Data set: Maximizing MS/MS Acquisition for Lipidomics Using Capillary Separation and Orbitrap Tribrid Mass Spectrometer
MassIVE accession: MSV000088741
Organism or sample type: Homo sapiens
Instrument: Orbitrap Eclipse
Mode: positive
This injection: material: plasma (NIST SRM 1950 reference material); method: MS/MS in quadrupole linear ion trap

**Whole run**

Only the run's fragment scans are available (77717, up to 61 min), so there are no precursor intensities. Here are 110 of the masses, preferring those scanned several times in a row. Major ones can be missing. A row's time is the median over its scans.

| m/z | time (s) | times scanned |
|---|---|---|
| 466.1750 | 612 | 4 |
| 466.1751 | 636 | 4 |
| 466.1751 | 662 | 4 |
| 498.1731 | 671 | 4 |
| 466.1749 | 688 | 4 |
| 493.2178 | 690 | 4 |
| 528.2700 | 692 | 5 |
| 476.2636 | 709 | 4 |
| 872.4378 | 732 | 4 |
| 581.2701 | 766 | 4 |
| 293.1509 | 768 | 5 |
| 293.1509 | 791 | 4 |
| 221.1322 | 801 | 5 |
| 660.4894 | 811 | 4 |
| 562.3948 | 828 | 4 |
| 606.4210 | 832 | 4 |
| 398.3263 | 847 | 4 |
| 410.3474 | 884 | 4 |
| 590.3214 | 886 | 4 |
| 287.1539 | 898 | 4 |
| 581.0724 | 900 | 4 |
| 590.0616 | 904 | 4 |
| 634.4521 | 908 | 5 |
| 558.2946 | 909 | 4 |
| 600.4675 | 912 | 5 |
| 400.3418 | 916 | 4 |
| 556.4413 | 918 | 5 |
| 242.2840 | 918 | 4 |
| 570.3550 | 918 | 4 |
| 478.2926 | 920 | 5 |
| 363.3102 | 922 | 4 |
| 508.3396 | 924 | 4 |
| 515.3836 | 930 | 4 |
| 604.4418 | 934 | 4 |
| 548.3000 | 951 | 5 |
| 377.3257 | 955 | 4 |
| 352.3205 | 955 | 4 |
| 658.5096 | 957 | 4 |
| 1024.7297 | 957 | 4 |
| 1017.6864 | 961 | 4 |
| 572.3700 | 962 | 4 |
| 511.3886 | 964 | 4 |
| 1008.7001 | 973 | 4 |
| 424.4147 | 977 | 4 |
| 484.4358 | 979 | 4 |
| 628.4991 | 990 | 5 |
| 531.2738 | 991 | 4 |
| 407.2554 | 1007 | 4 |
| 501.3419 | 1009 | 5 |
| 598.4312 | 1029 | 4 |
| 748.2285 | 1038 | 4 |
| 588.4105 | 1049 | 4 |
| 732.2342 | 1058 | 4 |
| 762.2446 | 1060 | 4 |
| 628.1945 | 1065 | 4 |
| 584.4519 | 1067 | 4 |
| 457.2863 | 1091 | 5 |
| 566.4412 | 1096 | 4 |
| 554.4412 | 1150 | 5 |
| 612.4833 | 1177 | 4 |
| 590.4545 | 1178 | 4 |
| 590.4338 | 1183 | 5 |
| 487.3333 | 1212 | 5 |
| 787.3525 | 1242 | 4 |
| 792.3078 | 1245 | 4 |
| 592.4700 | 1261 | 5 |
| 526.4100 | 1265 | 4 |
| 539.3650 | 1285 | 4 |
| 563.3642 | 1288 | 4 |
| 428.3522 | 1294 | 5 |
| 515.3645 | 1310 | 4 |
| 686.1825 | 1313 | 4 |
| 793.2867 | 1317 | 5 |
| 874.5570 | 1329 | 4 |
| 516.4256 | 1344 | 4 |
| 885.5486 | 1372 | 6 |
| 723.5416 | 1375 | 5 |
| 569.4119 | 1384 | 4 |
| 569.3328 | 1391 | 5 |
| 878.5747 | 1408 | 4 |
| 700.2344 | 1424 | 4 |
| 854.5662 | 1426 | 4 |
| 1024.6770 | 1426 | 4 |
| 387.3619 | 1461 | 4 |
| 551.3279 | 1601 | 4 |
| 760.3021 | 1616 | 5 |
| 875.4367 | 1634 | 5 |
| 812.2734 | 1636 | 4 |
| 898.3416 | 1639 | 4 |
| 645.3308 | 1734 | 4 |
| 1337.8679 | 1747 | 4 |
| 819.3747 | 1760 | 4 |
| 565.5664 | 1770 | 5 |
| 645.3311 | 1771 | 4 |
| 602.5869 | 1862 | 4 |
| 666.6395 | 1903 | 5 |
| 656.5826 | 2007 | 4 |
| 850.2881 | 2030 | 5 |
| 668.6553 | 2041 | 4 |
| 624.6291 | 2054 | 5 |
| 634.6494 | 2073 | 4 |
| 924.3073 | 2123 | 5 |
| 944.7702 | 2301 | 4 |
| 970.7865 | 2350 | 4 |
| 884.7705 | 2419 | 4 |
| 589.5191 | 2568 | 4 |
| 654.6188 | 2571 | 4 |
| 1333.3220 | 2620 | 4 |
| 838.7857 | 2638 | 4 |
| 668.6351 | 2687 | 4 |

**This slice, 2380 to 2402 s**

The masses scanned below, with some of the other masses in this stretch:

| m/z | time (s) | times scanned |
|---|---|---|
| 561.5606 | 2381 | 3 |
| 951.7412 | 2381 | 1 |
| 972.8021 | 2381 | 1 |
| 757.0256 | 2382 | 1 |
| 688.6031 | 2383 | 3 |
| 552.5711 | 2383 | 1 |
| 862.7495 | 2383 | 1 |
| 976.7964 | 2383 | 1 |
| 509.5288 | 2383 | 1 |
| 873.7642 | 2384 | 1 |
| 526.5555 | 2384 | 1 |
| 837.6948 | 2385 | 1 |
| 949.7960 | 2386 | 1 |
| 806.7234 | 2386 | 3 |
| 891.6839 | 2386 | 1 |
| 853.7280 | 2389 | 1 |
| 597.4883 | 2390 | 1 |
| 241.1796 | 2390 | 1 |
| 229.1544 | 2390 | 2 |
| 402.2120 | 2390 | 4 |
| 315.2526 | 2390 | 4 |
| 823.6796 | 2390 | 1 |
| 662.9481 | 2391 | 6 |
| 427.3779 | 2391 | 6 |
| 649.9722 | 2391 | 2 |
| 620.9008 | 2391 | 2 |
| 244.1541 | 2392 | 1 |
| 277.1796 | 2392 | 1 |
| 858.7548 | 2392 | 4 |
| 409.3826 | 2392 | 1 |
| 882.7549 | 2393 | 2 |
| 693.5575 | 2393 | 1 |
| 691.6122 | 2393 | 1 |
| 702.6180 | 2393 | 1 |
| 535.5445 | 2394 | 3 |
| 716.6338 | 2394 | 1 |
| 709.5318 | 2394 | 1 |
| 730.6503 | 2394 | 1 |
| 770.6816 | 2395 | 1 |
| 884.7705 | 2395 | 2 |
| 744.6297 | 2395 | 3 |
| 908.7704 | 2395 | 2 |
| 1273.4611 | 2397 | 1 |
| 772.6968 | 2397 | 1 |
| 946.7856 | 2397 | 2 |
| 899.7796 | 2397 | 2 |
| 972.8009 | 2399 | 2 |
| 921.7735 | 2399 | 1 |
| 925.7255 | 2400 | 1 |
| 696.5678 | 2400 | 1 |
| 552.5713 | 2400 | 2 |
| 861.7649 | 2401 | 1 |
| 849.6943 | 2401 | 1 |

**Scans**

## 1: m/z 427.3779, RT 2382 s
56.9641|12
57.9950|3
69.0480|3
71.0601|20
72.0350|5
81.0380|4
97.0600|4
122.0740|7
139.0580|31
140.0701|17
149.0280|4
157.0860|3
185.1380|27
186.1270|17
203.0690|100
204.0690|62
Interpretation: Ion formula probably C26H51O4+. Much of the strong signal is not assigned to this ion.

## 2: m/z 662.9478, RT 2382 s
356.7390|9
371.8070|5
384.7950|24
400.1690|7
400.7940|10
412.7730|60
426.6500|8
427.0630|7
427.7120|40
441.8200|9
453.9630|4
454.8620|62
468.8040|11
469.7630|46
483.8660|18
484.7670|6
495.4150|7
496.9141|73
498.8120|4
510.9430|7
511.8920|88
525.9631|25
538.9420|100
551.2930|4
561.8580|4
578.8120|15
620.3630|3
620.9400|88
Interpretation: Reads as inorganic or metal-containing ion. Estimated probability 0.65.

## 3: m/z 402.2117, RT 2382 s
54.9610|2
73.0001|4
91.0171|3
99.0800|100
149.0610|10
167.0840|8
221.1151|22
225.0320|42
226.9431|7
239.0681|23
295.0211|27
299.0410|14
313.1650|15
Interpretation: Reads as siloxane background ion. A better scan would help confirm this. Estimated probability 0.93.

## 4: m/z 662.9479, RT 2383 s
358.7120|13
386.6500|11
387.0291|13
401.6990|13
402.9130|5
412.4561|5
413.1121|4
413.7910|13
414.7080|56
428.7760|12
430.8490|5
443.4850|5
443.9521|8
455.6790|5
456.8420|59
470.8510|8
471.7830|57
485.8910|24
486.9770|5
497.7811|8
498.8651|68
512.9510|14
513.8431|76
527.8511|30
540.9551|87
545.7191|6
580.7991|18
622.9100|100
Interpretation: Reads as inorganic or metal-containing ion. Estimated probability 0.65.

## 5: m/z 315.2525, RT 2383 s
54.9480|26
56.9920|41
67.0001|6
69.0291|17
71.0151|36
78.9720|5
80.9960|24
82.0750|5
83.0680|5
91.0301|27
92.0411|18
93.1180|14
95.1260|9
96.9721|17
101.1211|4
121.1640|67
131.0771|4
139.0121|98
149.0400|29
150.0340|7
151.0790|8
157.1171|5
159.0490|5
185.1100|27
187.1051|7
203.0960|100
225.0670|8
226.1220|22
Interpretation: Composition C18H35O4+; not identified further. A better scan would help confirm this. Much of the strong signal is not assigned to this ion.

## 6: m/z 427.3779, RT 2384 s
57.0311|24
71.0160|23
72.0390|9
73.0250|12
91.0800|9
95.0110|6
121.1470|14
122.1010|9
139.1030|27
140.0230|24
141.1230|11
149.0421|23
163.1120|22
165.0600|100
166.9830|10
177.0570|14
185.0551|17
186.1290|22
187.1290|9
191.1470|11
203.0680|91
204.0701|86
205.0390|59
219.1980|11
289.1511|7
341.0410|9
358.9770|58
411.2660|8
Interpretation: Composition C26H51O4+; not identified further. A better scan would help confirm this. Much of the strong signal is not assigned to this ion.

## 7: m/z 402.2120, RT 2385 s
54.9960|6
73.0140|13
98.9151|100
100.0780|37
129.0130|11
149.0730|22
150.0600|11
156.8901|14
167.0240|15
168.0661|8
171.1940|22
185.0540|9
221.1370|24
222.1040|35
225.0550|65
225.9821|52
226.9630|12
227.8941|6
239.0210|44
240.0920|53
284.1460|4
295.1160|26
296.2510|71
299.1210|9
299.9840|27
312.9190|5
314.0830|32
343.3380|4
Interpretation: Reads as siloxane background ion. A better scan would help confirm this. Estimated probability 0.93.

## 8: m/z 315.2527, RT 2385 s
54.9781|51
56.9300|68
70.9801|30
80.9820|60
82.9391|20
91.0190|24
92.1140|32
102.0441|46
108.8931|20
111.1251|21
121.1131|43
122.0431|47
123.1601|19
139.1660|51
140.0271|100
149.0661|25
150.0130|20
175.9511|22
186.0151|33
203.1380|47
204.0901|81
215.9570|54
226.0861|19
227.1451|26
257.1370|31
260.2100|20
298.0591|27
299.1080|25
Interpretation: Composition C18H35O4+; not identified further. A better scan would help confirm this. Much of the strong signal is not assigned to this ion.

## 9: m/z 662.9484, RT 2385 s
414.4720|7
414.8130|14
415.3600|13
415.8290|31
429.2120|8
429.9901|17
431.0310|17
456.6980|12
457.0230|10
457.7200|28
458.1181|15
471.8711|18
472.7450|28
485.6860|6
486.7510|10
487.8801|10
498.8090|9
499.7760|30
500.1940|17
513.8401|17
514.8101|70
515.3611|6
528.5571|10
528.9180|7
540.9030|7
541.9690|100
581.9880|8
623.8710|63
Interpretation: Reads as inorganic or metal-containing ion. Estimated probability 0.65.

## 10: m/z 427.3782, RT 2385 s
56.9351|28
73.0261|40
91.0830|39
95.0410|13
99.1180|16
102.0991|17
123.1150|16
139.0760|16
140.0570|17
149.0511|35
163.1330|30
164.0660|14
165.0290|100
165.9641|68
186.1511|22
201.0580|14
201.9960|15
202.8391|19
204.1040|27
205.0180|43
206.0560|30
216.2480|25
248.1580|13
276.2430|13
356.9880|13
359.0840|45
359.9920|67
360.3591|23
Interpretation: Composition C26H51O4+; not identified further. A better scan would help confirm this. Much of the strong signal is not assigned to this ion.

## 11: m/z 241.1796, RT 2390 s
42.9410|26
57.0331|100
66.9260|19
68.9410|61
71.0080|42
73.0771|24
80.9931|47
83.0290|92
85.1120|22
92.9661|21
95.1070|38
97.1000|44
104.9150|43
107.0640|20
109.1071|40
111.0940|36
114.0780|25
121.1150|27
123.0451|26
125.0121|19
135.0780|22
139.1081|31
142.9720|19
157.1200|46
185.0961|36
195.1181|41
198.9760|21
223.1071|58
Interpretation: Ion formula probably C14H25O3+. Much of the strong signal is not assigned to this ion.

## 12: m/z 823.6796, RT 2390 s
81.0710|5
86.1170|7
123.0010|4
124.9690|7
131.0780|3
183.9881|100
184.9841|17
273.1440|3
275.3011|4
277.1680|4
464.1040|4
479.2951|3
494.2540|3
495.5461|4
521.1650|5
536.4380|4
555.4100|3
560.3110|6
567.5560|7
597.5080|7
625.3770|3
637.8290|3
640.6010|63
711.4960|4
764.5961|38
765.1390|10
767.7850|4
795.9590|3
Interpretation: Ion formula probably C51H92NaO6+. This ion alone may not settle the call.

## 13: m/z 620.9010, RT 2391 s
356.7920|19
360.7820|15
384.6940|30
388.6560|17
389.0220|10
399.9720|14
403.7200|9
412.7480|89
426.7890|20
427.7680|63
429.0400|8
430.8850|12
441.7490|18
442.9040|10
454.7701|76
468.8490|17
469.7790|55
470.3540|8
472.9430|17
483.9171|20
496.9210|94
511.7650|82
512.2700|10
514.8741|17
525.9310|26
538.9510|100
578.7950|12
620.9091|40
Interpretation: Reads as inorganic or metal-containing ion. Estimated probability 0.65.

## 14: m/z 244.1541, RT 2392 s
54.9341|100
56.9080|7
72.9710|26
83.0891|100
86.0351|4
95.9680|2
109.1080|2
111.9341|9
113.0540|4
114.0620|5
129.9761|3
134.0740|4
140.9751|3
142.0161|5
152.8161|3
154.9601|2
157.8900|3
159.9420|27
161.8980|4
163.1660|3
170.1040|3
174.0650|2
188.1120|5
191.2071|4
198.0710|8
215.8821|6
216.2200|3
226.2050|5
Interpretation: Ion formula probably C12H22NO4+. Much of the strong signal is not assigned to this ion.

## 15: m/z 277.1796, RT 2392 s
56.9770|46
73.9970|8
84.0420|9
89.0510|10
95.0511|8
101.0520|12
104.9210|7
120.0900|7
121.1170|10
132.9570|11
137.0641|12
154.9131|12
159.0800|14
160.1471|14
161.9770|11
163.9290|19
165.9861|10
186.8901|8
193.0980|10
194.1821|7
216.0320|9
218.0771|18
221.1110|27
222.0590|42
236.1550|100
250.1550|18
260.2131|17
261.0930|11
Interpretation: Ion formula probably C17H25O3+. This ion alone may not settle the call. Much of the strong signal is not assigned to this ion.

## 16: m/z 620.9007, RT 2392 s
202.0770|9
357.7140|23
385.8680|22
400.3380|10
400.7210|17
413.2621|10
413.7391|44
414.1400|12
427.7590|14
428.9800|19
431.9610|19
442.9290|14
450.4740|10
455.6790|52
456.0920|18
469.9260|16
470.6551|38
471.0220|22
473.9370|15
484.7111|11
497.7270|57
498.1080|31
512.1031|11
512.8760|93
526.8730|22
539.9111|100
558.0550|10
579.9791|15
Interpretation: Reads as inorganic or metal-containing ion. Estimated probability 0.65.

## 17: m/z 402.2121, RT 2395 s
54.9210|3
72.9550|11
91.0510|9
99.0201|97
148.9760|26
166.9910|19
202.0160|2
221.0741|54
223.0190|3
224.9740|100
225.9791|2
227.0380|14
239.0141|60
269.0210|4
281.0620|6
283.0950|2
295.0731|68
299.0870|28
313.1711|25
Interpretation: Reads as siloxane background ion. A better scan would help confirm this. Estimated probability 0.93.

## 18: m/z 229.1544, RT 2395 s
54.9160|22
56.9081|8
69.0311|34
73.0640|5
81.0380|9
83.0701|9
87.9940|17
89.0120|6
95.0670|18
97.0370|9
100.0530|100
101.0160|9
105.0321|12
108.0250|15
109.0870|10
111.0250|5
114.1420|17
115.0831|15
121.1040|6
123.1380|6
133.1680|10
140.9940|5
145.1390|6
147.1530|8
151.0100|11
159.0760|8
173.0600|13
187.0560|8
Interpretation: Ion formula probably C11H21N2O3+. A better scan would help confirm this.

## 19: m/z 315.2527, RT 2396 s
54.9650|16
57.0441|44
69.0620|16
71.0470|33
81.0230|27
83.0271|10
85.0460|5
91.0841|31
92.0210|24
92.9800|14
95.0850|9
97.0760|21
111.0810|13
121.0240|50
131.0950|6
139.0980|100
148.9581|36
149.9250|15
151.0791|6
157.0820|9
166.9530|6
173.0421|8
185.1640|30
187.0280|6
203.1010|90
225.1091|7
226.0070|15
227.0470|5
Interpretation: Composition C18H35O4+; not identified further. A better scan would help confirm this. Much of the strong signal is not assigned to this ion.

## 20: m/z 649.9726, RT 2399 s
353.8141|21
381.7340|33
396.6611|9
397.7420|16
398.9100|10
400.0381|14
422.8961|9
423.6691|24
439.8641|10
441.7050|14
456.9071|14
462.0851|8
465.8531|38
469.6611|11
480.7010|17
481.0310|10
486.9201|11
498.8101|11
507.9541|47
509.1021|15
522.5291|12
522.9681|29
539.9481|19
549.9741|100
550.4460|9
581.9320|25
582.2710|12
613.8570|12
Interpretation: Reads as inorganic or metal-containing ion. Estimated probability 0.65.

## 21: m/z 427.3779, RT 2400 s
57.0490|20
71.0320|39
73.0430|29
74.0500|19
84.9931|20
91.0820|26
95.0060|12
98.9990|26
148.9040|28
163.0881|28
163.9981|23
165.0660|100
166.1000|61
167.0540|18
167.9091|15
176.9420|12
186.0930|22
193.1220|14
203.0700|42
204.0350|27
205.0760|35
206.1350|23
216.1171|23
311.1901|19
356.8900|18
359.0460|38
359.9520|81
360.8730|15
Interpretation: Composition C26H51O4+; not identified further. A better scan would help confirm this. Much of the strong signal is not assigned to this ion.

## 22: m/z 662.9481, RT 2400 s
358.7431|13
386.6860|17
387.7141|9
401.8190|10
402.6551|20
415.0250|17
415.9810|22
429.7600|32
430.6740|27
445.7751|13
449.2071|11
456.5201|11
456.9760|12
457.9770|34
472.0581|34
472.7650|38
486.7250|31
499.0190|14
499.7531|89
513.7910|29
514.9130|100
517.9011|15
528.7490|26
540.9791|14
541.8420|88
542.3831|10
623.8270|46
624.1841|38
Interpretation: Reads as inorganic or metal-containing ion. Estimated probability 0.65.

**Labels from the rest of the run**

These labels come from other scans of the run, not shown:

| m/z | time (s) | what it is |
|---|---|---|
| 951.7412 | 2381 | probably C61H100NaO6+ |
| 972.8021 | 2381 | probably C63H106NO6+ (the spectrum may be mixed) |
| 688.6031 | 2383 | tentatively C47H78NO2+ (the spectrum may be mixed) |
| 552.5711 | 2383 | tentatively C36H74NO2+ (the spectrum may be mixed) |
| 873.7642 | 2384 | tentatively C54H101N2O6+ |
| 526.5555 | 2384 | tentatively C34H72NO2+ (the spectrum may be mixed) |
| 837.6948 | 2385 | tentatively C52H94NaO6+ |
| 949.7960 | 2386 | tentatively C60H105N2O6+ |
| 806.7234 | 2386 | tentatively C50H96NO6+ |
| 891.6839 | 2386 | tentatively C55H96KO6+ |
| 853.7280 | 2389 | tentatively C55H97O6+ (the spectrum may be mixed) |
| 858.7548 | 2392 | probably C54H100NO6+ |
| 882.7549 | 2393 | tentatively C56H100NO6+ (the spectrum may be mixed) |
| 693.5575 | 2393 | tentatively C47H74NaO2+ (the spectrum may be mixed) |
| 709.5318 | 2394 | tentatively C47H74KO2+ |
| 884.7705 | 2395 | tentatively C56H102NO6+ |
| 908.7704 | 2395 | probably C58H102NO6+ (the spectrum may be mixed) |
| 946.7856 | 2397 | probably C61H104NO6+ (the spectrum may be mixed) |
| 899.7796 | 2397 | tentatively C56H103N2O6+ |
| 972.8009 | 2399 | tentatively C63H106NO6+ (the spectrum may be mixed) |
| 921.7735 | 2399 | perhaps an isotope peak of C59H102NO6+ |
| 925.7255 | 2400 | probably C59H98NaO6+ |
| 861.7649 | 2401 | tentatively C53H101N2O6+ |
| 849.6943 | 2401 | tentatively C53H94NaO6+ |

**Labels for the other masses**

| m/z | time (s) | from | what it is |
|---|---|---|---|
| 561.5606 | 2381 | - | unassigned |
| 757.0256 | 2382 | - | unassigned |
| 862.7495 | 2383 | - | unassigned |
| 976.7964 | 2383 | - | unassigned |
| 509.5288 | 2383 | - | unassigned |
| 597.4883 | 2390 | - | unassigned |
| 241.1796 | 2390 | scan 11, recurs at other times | tentatively C14H25O3+ (the spectrum may be mixed) (perhaps background, or a peak's tail) |
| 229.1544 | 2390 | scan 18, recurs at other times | tentatively C11H21N2O3+ (perhaps background, or a peak's tail) |
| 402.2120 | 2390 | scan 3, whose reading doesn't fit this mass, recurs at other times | unassigned (perhaps background, or a peak's tail) |
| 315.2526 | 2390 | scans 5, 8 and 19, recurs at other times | probably C18H35O4+ (the spectrum may be mixed) (perhaps background, or a peak's tail) |
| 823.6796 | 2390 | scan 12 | tentatively C51H92NaO6+ |
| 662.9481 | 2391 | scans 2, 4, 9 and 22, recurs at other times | probably an inorganic or metal-containing ion (perhaps background, or a peak's tail) |
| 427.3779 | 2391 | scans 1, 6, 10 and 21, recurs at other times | tentatively C26H51O4+ (the spectrum may be mixed) (perhaps background, or a peak's tail) |
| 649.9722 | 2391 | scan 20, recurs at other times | probably an inorganic or metal-containing ion (perhaps background, or a peak's tail) |
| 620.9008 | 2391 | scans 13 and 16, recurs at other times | probably an inorganic or metal-containing ion (perhaps background, or a peak's tail) |
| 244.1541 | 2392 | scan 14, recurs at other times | tentatively C12H22NO4+ (the spectrum may be mixed) (perhaps background, or a peak's tail) |
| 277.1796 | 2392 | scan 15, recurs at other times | tentatively C17H25O3+ (the spectrum may be mixed) (perhaps background, or a peak's tail) |
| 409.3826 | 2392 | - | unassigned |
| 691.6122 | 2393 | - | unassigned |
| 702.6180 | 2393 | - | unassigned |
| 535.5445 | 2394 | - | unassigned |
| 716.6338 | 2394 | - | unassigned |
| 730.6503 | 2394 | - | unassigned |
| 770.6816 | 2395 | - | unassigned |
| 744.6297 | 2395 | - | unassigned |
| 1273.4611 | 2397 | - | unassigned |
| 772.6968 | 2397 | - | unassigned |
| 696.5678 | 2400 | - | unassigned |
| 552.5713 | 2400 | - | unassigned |